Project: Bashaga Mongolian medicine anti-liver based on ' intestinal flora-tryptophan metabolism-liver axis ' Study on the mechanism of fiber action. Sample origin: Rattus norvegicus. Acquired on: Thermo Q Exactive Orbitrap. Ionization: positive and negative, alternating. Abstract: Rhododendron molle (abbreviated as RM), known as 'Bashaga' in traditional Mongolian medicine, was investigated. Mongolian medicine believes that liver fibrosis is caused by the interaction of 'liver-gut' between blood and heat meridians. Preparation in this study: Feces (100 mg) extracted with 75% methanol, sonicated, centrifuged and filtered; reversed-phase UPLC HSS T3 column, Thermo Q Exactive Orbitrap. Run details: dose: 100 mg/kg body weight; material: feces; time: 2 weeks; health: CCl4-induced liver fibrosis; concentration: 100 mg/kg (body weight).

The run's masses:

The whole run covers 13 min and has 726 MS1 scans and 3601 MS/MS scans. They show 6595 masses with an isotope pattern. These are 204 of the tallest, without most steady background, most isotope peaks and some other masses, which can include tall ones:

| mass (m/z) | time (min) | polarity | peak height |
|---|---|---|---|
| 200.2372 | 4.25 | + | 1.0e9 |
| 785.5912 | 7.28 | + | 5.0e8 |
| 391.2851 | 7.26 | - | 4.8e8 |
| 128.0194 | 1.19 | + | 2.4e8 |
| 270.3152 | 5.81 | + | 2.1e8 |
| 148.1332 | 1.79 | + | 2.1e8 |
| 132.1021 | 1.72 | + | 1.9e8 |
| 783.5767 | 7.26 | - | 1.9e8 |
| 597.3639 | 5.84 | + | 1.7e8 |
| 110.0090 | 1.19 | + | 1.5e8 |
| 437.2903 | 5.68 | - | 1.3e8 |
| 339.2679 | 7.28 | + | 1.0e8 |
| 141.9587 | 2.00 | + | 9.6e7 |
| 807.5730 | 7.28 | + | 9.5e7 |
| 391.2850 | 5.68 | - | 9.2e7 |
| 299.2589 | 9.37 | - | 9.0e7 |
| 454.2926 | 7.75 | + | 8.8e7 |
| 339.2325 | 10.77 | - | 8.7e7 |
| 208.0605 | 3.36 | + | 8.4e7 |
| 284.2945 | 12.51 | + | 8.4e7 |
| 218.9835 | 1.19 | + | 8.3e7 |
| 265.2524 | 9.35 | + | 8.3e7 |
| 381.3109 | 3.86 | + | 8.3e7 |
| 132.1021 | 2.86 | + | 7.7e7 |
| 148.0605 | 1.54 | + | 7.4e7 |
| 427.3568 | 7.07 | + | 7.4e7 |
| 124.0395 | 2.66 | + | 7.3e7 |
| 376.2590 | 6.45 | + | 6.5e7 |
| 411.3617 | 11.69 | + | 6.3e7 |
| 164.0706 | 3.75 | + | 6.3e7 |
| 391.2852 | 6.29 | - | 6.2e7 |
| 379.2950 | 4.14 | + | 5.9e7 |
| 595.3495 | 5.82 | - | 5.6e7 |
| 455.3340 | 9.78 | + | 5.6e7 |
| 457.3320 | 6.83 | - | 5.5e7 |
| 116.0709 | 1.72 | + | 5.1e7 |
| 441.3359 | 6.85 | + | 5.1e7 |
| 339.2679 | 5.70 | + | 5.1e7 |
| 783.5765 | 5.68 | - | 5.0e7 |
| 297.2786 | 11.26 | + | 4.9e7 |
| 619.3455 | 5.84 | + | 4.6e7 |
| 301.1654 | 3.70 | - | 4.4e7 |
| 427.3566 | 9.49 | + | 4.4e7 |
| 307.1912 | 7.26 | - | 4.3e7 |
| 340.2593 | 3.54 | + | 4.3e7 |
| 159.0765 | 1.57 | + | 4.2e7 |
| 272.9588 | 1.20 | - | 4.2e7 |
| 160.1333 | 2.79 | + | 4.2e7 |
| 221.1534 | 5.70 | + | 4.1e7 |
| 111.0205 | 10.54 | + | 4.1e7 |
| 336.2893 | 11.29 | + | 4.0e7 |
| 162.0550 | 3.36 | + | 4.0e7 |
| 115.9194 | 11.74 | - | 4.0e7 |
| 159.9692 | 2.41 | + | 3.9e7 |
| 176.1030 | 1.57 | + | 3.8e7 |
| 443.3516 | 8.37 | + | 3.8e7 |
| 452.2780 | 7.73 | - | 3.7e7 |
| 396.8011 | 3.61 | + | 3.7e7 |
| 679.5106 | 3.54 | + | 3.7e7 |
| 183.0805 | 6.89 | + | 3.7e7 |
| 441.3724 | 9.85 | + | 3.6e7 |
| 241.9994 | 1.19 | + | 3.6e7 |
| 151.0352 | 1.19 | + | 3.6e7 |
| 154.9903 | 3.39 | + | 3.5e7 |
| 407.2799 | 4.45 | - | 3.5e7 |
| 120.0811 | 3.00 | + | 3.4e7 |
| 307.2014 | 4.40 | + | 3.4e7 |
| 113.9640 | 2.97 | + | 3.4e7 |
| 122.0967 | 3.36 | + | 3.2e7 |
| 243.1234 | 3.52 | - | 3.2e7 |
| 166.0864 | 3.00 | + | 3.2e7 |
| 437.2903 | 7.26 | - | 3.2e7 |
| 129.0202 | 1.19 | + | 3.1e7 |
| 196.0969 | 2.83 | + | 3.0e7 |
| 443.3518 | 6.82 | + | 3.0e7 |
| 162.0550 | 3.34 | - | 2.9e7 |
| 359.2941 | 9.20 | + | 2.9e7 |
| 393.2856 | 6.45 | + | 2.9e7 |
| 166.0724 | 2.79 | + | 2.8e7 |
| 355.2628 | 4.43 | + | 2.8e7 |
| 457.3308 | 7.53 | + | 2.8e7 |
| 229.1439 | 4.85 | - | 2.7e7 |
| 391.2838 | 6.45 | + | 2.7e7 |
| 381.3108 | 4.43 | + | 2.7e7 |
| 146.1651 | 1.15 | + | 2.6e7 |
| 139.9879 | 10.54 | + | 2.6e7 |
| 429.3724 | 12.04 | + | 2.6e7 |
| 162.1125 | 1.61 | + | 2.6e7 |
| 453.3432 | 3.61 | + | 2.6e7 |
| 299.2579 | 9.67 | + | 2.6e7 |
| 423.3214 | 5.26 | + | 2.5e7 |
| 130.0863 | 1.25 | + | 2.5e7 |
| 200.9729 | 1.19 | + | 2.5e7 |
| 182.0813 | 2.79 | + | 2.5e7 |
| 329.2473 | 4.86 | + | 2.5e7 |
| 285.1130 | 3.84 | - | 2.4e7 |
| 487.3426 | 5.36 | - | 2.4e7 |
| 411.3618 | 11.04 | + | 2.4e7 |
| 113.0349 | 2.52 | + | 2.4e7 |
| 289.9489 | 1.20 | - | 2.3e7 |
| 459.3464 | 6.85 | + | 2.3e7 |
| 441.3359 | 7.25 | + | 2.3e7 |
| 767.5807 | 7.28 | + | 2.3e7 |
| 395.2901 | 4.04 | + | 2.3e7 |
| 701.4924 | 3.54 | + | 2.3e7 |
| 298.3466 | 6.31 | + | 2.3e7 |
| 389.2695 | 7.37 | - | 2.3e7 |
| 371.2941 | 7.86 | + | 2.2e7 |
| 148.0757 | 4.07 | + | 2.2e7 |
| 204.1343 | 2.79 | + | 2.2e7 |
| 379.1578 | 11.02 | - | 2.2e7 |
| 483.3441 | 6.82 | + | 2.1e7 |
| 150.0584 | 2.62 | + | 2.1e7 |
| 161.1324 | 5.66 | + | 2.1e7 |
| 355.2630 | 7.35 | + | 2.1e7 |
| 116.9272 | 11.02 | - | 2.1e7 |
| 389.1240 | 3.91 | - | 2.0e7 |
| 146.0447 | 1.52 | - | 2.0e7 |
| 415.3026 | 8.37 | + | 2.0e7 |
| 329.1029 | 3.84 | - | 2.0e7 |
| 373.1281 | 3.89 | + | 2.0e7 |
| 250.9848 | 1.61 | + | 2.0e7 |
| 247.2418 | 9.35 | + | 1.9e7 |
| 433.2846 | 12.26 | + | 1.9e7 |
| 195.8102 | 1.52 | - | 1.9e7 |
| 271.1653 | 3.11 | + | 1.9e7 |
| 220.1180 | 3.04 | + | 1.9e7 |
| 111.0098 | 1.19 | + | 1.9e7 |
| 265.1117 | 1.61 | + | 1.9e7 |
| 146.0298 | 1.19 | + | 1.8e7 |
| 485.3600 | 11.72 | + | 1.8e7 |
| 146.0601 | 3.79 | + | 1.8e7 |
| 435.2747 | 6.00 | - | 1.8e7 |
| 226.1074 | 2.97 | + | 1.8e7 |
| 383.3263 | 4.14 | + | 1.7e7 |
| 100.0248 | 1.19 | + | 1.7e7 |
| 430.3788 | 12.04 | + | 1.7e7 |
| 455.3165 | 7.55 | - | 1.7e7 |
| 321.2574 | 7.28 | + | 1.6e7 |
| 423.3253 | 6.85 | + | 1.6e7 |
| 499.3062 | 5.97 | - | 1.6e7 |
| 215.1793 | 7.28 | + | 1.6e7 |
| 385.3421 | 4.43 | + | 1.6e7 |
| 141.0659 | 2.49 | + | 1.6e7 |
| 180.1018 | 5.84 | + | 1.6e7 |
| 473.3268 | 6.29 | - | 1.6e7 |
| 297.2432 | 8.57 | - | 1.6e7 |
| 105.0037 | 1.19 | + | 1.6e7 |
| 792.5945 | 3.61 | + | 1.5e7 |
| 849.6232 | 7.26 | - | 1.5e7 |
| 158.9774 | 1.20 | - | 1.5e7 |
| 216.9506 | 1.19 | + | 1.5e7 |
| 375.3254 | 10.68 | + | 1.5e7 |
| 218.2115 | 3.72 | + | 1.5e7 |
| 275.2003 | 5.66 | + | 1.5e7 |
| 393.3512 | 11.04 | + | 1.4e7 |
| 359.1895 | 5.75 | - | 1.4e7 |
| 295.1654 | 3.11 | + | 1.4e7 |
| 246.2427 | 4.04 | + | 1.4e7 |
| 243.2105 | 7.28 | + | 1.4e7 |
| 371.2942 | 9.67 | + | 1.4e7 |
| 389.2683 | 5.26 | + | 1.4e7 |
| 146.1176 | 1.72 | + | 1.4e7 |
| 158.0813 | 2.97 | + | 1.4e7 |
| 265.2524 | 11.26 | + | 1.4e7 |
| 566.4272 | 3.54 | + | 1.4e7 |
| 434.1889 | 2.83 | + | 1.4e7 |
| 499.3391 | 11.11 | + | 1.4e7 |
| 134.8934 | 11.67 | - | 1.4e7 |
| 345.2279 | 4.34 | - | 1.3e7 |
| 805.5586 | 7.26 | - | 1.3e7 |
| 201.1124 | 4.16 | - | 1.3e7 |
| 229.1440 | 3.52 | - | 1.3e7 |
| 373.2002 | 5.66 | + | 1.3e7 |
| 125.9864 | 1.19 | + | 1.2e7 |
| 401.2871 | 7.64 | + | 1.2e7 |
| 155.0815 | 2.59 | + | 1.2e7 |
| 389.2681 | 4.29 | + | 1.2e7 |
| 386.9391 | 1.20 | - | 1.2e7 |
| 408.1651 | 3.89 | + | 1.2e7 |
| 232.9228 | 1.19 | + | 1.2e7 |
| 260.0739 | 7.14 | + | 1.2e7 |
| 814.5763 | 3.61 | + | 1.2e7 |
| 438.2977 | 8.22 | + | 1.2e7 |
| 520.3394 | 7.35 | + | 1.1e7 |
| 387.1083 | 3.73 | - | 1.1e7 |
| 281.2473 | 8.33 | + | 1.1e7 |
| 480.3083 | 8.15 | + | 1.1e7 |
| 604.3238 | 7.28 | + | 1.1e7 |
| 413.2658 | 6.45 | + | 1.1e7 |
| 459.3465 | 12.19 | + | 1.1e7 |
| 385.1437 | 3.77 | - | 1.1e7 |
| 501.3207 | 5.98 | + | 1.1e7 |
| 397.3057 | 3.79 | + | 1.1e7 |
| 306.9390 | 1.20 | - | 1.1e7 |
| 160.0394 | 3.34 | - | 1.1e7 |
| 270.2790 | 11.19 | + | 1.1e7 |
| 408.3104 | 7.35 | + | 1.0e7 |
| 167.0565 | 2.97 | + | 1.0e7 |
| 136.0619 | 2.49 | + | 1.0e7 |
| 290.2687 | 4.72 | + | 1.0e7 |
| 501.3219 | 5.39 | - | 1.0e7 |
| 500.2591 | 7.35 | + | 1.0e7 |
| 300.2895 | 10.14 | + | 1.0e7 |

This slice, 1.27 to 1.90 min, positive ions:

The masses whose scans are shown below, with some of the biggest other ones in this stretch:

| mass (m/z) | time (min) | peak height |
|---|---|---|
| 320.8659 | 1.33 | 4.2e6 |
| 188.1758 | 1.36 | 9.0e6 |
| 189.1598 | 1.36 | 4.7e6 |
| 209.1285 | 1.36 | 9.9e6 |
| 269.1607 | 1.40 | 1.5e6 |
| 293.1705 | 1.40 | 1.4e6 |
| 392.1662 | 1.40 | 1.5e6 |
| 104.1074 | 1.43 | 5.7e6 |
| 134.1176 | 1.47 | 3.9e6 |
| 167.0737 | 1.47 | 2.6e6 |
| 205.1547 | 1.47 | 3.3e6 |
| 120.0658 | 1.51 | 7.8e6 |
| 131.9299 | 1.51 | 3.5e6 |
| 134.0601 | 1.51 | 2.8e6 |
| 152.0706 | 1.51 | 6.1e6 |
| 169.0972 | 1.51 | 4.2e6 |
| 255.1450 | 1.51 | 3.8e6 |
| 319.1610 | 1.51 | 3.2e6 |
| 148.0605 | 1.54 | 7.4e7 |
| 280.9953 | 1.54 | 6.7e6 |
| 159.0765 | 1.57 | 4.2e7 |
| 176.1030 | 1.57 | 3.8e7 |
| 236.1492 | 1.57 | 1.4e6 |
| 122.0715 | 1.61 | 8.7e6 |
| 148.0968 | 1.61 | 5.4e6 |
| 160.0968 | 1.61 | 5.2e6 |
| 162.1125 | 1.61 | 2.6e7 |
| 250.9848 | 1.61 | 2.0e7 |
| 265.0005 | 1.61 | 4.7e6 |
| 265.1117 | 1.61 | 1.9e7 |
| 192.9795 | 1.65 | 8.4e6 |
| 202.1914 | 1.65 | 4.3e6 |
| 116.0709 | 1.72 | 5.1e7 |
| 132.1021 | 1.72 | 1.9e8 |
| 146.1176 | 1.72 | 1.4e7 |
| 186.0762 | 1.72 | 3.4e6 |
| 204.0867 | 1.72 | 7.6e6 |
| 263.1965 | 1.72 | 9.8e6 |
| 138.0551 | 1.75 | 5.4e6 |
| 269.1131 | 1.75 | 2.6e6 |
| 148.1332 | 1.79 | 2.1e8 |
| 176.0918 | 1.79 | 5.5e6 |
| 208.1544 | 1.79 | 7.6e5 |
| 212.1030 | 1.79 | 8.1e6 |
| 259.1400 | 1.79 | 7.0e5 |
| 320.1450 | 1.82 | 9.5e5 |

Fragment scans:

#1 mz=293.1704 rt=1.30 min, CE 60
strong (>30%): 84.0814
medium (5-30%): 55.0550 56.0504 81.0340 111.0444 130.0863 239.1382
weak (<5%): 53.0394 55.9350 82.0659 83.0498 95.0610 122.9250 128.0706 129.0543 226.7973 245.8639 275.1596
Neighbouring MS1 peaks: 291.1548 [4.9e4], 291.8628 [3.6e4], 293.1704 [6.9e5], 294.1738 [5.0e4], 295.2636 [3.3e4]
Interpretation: Likely formula C12H24N2O6 ([M+H]+, ion C12H25N2O6+). (p = 0.94).
Fragment ions: 55.0550 C4H7+; 56.0504 C3H6N+; 81.0340 C5H5O+; 84.0814 C5H10N+; 111.0444 C6H7O2+; 130.0863 C6H12NO2+ (C6H13NO4 lost)

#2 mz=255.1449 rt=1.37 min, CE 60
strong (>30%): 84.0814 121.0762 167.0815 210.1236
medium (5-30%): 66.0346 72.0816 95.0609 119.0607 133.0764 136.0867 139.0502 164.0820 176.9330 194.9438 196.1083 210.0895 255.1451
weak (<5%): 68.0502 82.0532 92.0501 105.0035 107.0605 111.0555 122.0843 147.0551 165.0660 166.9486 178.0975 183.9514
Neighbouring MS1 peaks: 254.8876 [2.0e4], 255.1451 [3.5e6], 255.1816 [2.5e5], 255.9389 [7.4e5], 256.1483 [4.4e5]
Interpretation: Composition C11H19N4O3+; not identified further. (p = 0.91). Likely class: Carboxylic acids and derivatives.
Fragment ions: 66.0346 C4H4N+ (C7H15N3O3 lost); 72.0816 C4H10N+ (C7H9N3O3 lost); 84.0814 C5H10N+ (C6H9N3O3 lost); 95.0609 C5H7N2+ (C6H12N2O3 lost); 107.0605 C6H7N2+ (C5H12N2O3 lost); 119.0607 C7H7N2+ (C4H12N2O3 lost); 121.0762 C7H9N2+ (C4H10N2O3 lost); 133.0764 C8H9N2+ (C3H10N2O3 lost); 136.0867 C7H10N3+ (C4H9NO3 lost); 139.0502 C6H7N2O2+ (C5H12N2O lost); 164.0820 C8H10N3O+ (C3H9NO2 lost); 167.0815 C8H11N2O2+ (C3H8N2O lost); 196.1083 C9H14N3O2+ (C2H5NO lost); 210.1236 C10H16N3O2+ (CH3NO lost); 255.1451 C11H19N4O3+ precursor

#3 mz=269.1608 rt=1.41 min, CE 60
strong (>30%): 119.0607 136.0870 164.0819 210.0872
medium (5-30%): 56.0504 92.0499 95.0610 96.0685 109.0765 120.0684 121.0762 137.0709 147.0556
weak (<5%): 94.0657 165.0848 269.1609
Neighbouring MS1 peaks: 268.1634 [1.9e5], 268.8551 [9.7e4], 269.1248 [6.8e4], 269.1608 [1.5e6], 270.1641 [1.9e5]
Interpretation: Ion formula probably C12H21N4O3+. (p = 0.62).
Fragment ions: 56.0504 C3H6N+; 92.0499 C6H6N+ (C6H15N3O3 lost); 95.0610 C5H7N2+ (C7H14N2O3 lost); 109.0765 C6H9N2+ (C6H12N2O3 lost); 119.0607 C7H7N2+ (C5H14N2O3 lost); 121.0762 C7H9N2+ (C5H12N2O3 lost); 136.0870 C7H10N3+ (C5H11NO3 lost); 137.0709 C7H9N2O+ (C5H12N2O2 lost); 147.0556 C8H7N2O+; 164.0819 C8H10N3O+ (C4H11NO2 lost); 210.0872 C9H12N3O3+ (C3H9N lost); 269.1609 C12H21N4O3+ precursor

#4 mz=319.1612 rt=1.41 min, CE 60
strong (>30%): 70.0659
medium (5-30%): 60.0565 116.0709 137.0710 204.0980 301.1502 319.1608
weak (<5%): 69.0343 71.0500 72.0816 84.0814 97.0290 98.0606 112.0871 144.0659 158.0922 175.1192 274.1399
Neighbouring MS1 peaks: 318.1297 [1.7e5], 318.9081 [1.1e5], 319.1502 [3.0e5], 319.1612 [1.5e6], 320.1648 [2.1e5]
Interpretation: Likely formula C12H22N4O6 ([M+H]+, ion C12H23N4O6+). (p = 0.82).
Fragment ions: 70.0659 C4H8N+; 71.0500 C4H7O+; 84.0814 C5H10N+; 116.0709 C5H10NO2+; 137.0710 C7H9N2O+ (C5H14N2O5 lost); 158.0922 C6H12N3O2+ (C6H11NO4 lost); 175.1192 C6H15N4O2+ (C6H8O4 lost); 204.0980 C7H14N3O4+ (C5H9NO2 lost); 319.1608 C12H23N4O6+ precursor
Structure candidates for C12H22N4O6 [M+H]+, most likely first: Imidazolone A, NC(CCCN=C1NC(=O)C(CC(O)C(O)CO)N1)C(=O)O (0.21); NC1=NC(CC(O)C(O)CO)C(=O)N1CCCC(N)C(=O)O (0.10); NC(CCCN=C1NC(C(=O)O)CC(C(O)CO)N1)C(=O)O (in silico) (0.03); NC(CCCN=C1NCC(C(=O)C(O)C(O)CO)N1)C(=O)O (in silico) (0.03); other (0.63)

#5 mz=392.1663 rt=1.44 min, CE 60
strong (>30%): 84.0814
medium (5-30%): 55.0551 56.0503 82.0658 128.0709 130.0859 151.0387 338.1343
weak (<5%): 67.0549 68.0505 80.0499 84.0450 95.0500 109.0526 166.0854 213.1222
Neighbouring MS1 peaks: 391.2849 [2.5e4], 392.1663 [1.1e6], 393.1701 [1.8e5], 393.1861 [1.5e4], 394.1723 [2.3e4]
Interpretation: Tentative formulas, best first: C15H26N3O9+ 0.72. Top candidate: [M+H]+ of C15H25N3O9. If C15H26N3O9+: assigned product ions: 151.0387 C8H7O3+, 130.0859 C6H12NO2+, 128.0709 C6H10NO2+, 84.0814 C5H10N+, 82.0658 C5H8N+, 56.0503 C3H6N+, 55.0551 C4H7+. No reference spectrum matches.

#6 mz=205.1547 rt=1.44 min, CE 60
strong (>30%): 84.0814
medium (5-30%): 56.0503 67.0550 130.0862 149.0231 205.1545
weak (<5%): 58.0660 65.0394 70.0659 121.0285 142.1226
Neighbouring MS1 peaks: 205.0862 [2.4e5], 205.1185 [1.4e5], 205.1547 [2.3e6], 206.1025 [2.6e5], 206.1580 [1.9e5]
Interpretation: Likely formula C9H20N2O3 ([M+H]+, ion C9H21N2O3+). (p = 0.99). Likely class: Carboxylic acids and derivatives.
Fragment ions: 56.0503 C3H6N+ (C6H15NO3 lost); 65.0394 C5H5+; 67.0550 C5H7+; 84.0814 C5H10N+ (C4H11NO3 lost); 130.0862 C6H12NO2+ (C3H9NO lost); 142.1226 C8H16NO+ (CH5NO2 lost); 205.1545 C9H21N2O3+ precursor
Structure candidates for C9H20N2O3 [M+H]+, most likely first: CC(O)CNCCCCC(N)C(=O)O (in silico) (0.18); 2-amino-6-(1-hydroxypropan-2-ylamino)hexanoic acid, CC(CO)NCCCCC(N)C(=O)O (0.17); 2-amino-6-(3-hydroxypropylamino)hexanoic acid, NC(CCCCNCCCO)C(=O)O (0.03); other (0.62)

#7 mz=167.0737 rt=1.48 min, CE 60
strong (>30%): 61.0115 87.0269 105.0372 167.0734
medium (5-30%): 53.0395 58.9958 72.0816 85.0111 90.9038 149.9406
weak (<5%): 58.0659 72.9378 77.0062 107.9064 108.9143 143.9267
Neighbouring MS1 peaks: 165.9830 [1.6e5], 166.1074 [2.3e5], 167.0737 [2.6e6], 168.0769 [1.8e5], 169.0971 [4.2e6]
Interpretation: Tentatively 2-[2-(2-hydroxyethylsulfanyl)ethoxy]ethanol, OCCOCCSCCO (C6H14O3S, [M+H]+). (p = 0.67).
Fragment ions: 53.0395 C4H5+; 58.9958 C2H3S+; 61.0115 C2H5S+ (C4H10O3 lost); 77.0062 C2H5OS+ (C4H10O2 lost); 85.0111 C4H5S+; 87.0269 C4H7S+; 105.0372 C4H9OS+ (C2H6O2 lost); 167.0734 C6H15O3S+ precursor
Structure candidates for C6H14O3S [M+H]+, most likely first: 2-[2-(2-hydroxyethylsulfanyl)ethoxy]ethanol, OCCOCCSCCO (0.67); other (0.33)

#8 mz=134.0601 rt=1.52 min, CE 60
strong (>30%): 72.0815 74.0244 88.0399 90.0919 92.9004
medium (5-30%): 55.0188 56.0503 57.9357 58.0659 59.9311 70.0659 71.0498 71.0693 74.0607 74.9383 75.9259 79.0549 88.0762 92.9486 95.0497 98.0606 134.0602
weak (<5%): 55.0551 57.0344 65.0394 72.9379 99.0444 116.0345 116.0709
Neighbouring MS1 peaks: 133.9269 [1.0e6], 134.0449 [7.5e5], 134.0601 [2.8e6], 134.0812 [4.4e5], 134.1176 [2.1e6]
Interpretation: Composition C8H8NO+; not identified further. This ion alone may not settle the call. Some main peaks are unassigned, so the spectrum may be mixed. The spectrum may be mixed.

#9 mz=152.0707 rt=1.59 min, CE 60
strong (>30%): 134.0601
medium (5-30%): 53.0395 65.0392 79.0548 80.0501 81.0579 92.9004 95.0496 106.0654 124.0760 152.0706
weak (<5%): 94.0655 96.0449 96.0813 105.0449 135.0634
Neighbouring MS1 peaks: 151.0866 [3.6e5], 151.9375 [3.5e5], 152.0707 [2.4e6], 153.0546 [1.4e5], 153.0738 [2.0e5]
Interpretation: Composition C8H10NO2+; not identified further. (p = 1.00).
Fragment ions: 53.0395 C4H5+ (C4H5NO2 lost); 65.0392 C5H5+ (C3H5NO2 lost); 79.0548 C6H7+ (C2H3NO2 lost); 80.0501 C5H6N+ (C3H4O2 lost); 94.0655 C6H8N+ (C2H2O2 lost); 95.0496 C6H7O+ (C2H3NO lost); 96.0813 C6H10N+ (C2O2 lost); 106.0654 C7H8N+ (CH2O2 lost); 124.0760 C7H10NO+ (CO lost); 134.0601 C8H8NO+ (H2O lost); 152.0706 C8H10NO2+ precursor

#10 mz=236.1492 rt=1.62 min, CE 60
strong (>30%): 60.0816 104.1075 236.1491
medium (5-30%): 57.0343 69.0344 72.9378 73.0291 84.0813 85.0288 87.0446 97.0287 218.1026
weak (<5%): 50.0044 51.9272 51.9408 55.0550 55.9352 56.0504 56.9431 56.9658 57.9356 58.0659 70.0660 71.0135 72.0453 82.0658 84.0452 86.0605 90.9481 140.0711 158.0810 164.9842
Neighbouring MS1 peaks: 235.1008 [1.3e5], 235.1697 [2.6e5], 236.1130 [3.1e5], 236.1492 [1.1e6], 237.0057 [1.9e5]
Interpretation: Likely formula C10H22NO5 ([M]+, ion C10H22NO5+). (p = 0.90). Likely class: Organooxygen compounds.
Fragment ions: 57.0343 C3H5O+ (C7H17NO4 lost); 58.0659 C3H8N+ (C7H14O5 lost); 60.0816 C3H10N+ (C7H12O5 lost); 69.0344 C4H5O+; 70.0660 C4H8N+ (C6H14O5 lost); 71.0135 C3H3O2+; 73.0291 C3H5O2+ (C7H17NO3 lost); 82.0658 C5H8N+; 84.0813 C5H10N+ (C5H12O5 lost); 85.0288 C4H5O2+; 87.0446 C4H7O2+ (C6H15NO3 lost); 97.0287 C5H5O2+; 104.1075 C5H14NO+ (C5H8O4 lost); 158.0810 C7H12NO3+; 236.1491 C10H22NO5+ precursor
Structure candidates for C10H22NO5 [M]+, most likely first: C[N+](C)(C)CCOC1OCC(O)C(O)C1O (in silico) (0.09); C[N+](C)(C)CCOC1OC(CO)C(O)C1O (in silico) (0.09); other (0.82)

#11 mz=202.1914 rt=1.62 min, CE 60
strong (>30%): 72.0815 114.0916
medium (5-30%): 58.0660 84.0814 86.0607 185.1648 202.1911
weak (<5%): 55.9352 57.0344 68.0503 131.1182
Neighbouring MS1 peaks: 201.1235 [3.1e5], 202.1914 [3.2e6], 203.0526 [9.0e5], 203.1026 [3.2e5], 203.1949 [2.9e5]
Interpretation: Likely N-[4-(4-aminobutylamino)butyl]acetamide, CC(=O)NCCCCNCCCCN (C10H23N3O, [M+H]+). (p = 0.70).
Fragment ions: 57.0344 C3H5O+ (C7H19N3 lost); 58.0660 C3H8N+ (C7H16N2O lost); 72.0815 C4H10N+ (C6H14N2O lost); 84.0814 C5H10N+ (C5H14N2O lost); 86.0607 C4H8NO+ (C6H16N2 lost); 114.0916 C6H12NO+ (C4H12N2 lost); 131.1182 C6H15N2O+ (C4H9N lost); 185.1648 C10H21N2O+ (NH3 lost); 202.1911 C10H24N3O+ precursor
Structure candidates for C10H23N3O [M+H]+, most likely first: N-[4-(4-aminobutylamino)butyl]acetamide, CC(=O)NCCCCNCCCCN (0.70); other (0.30)

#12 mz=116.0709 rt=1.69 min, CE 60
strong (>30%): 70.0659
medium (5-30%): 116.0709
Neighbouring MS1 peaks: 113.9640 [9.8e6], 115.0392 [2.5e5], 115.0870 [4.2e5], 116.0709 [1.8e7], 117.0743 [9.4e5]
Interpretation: [M+H]+ of C5H9NO2: Proline, O=C(O)C1CCCN1. (p = 0.92).
Fragment ions: 70.0659 C4H8N+ pyrrolinium (proline/pyrrolidine immonium); 116.0709 C5H10NO2+ precursor
Structure candidates for C5H9NO2 [M+H]+, most likely first: Proline, O=C(O)C1CCCN1 (0.92); other (0.08)

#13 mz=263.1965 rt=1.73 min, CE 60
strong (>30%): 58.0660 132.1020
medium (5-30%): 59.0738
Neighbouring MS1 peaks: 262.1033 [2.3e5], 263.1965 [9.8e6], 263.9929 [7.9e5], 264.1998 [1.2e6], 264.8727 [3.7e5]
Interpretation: Composition C12H27N2O4+; not identified further. (p = 1.00).
Fragment ions: 58.0660 C3H8N+; 132.1020 C6H14NO2+ (C6H13NO2 lost)

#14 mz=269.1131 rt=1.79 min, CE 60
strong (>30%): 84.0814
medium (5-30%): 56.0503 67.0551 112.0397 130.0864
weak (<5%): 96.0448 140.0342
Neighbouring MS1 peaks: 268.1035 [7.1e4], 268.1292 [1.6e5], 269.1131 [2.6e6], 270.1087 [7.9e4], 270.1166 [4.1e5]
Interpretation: Composition C12H17N2O5+; not identified further. (p = 1.00).
Fragment ions: 56.0503 C3H6N+; 67.0551 C5H7+; 84.0814 C5H10N+ (C7H7NO5 lost); 112.0397 C5H6NO2+ (C7H11NO3 lost); 130.0864 C6H12NO2+ (C6H5NO3 lost)

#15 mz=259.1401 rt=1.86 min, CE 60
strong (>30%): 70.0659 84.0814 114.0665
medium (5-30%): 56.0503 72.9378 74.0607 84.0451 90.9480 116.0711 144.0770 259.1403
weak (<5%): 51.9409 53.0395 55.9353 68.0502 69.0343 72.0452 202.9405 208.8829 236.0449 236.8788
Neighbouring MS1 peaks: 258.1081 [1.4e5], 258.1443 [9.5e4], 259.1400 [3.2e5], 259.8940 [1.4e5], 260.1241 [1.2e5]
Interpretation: Ion formula probably C10H19N4O4+. (p = 0.59) The spectrum may be mixed.
Fragment ions: 56.0503 C3H6N+; 68.0502 C4H6N+ (C6H13N3O4 lost); 70.0659 C4H8N+ (C6H11N3O4 lost); 74.0607 C3H8NO+ (C7H11N3O3 lost); 84.0451 C4H6NO+ (C6H13N3O3 lost); 84.0814 C5H10N+ (C5H9N3O4 lost); 114.0665 C4H8N3O+ (C6H11NO3 lost); 144.0770 C5H10N3O2+ (C5H9NO2 lost); 259.1403 C10H19N4O4+ precursor

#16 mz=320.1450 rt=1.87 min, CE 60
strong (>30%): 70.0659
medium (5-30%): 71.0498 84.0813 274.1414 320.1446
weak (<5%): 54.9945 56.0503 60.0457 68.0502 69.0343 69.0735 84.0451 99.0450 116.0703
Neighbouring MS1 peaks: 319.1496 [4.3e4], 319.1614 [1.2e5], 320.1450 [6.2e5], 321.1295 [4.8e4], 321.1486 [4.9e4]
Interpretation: Best formula C12H21N3O7 as [M+H]+; not identified further.
Fragment ions: 69.0343 C4H5O+; 70.0659 C4H8N+; 71.0498 C4H7O+; 84.0813 C5H10N+; 274.1414 C11H20N3O5+ (CH2O2 lost); 320.1446 C12H22N3O7+ precursor

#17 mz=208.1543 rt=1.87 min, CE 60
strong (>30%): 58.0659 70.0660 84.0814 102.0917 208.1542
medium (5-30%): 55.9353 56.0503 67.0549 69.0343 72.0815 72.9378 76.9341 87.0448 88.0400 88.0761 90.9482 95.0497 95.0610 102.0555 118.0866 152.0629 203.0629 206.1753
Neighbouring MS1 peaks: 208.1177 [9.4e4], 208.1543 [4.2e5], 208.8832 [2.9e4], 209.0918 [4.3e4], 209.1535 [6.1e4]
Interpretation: Composition C9H22NO4+; not identified further. (p = 0.92).
Fragment ions: 56.0503 C3H6N+; 58.0659 C3H8N+ (C6H14O4 lost); 67.0549 C5H7+; 69.0343 C4H5O+; 70.0660 C4H8N+; 72.0815 C4H10N+ (C5H12O4 lost); 84.0814 C5H10N+; 87.0448 C4H7O2+; 88.0400 C3H6NO2+; 88.0761 C4H10NO+ (C5H12O3 lost); 95.0497 C6H7O+; 102.0555 C4H8NO2+; 102.0917 C5H12NO+ (C4H10O3 lost); 118.0866 C5H12NO2+ (C4H10O2 lost); 208.1542 C9H22NO4+ precursor

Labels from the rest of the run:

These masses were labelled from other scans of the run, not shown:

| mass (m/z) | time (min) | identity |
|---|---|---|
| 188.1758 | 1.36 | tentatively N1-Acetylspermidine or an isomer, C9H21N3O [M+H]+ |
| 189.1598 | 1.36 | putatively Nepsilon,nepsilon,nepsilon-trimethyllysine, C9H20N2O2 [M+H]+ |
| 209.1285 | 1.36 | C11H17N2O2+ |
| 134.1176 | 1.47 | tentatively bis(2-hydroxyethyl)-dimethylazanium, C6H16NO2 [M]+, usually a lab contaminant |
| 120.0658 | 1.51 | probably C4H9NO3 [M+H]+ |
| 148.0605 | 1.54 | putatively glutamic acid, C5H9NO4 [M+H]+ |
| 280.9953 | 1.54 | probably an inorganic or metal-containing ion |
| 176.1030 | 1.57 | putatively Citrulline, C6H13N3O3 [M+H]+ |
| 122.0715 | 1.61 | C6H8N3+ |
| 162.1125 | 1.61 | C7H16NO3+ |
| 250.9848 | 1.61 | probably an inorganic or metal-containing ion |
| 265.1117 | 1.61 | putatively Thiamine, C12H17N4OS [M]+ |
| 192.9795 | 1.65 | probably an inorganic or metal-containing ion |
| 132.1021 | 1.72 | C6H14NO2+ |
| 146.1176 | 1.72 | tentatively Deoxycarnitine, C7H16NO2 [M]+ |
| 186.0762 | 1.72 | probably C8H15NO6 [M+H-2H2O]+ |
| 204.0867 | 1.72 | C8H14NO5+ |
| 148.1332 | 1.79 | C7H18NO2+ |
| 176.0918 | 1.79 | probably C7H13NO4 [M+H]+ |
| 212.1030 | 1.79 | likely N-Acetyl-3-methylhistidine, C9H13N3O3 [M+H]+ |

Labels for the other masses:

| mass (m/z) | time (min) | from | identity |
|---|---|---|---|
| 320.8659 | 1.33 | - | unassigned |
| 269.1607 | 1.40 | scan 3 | tentatively C12H21N4O3+ |
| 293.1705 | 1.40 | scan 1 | probably C12H24N2O6 [M+H]+ |
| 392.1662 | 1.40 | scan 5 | unassigned |
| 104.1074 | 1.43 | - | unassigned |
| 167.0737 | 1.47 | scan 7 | tentatively 2-[2-(2-hydroxyethylsulfanyl)ethoxy]ethanol, C6H14O3S [M+H]+, usually a lab contaminant |
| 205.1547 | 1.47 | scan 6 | probably C9H20N2O3 [M+H]+ |
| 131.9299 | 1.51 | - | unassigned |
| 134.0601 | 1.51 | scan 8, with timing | C8H8NO+, probably an in-source fragment of the molecule that gives 152.0706 (C8H10NO2+) |
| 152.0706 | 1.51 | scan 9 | C8H10NO2+ |
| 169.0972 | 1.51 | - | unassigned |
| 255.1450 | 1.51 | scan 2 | C11H19N4O3+ |
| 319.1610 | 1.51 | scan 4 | probably C12H22N4O6 [M+H]+ |
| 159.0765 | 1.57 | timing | probably [M+H-NH3]+ of the molecule that gives 176.1030 (putatively Citrulline) |
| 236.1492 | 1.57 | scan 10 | probably C10H22NO5 [M]+ |
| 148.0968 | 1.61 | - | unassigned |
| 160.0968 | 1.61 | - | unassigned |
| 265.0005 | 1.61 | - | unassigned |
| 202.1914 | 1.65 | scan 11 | likely N-[4-(4-aminobutylamino)butyl]acetamide, C10H23N3O [M+H]+ |
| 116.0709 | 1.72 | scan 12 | Proline, C5H9NO2 [M+H]+ |
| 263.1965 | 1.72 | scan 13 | C12H27N2O4+ |
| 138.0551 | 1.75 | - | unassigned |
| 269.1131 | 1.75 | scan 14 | C12H17N2O5+ |
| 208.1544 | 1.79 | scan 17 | C9H22NO4+ |
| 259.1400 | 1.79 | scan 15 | tentatively C10H19N4O4+ (the spectrum may be mixed) |
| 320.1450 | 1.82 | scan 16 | probably C12H21N3O7 [M+H]+ |

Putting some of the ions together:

- At 1.57 min, 2 masses probably come from one molecule, putatively Citrulline (C6H13N3O3): 176.1030 [M+H]+ and 159.0765 [M+H-NH3]+.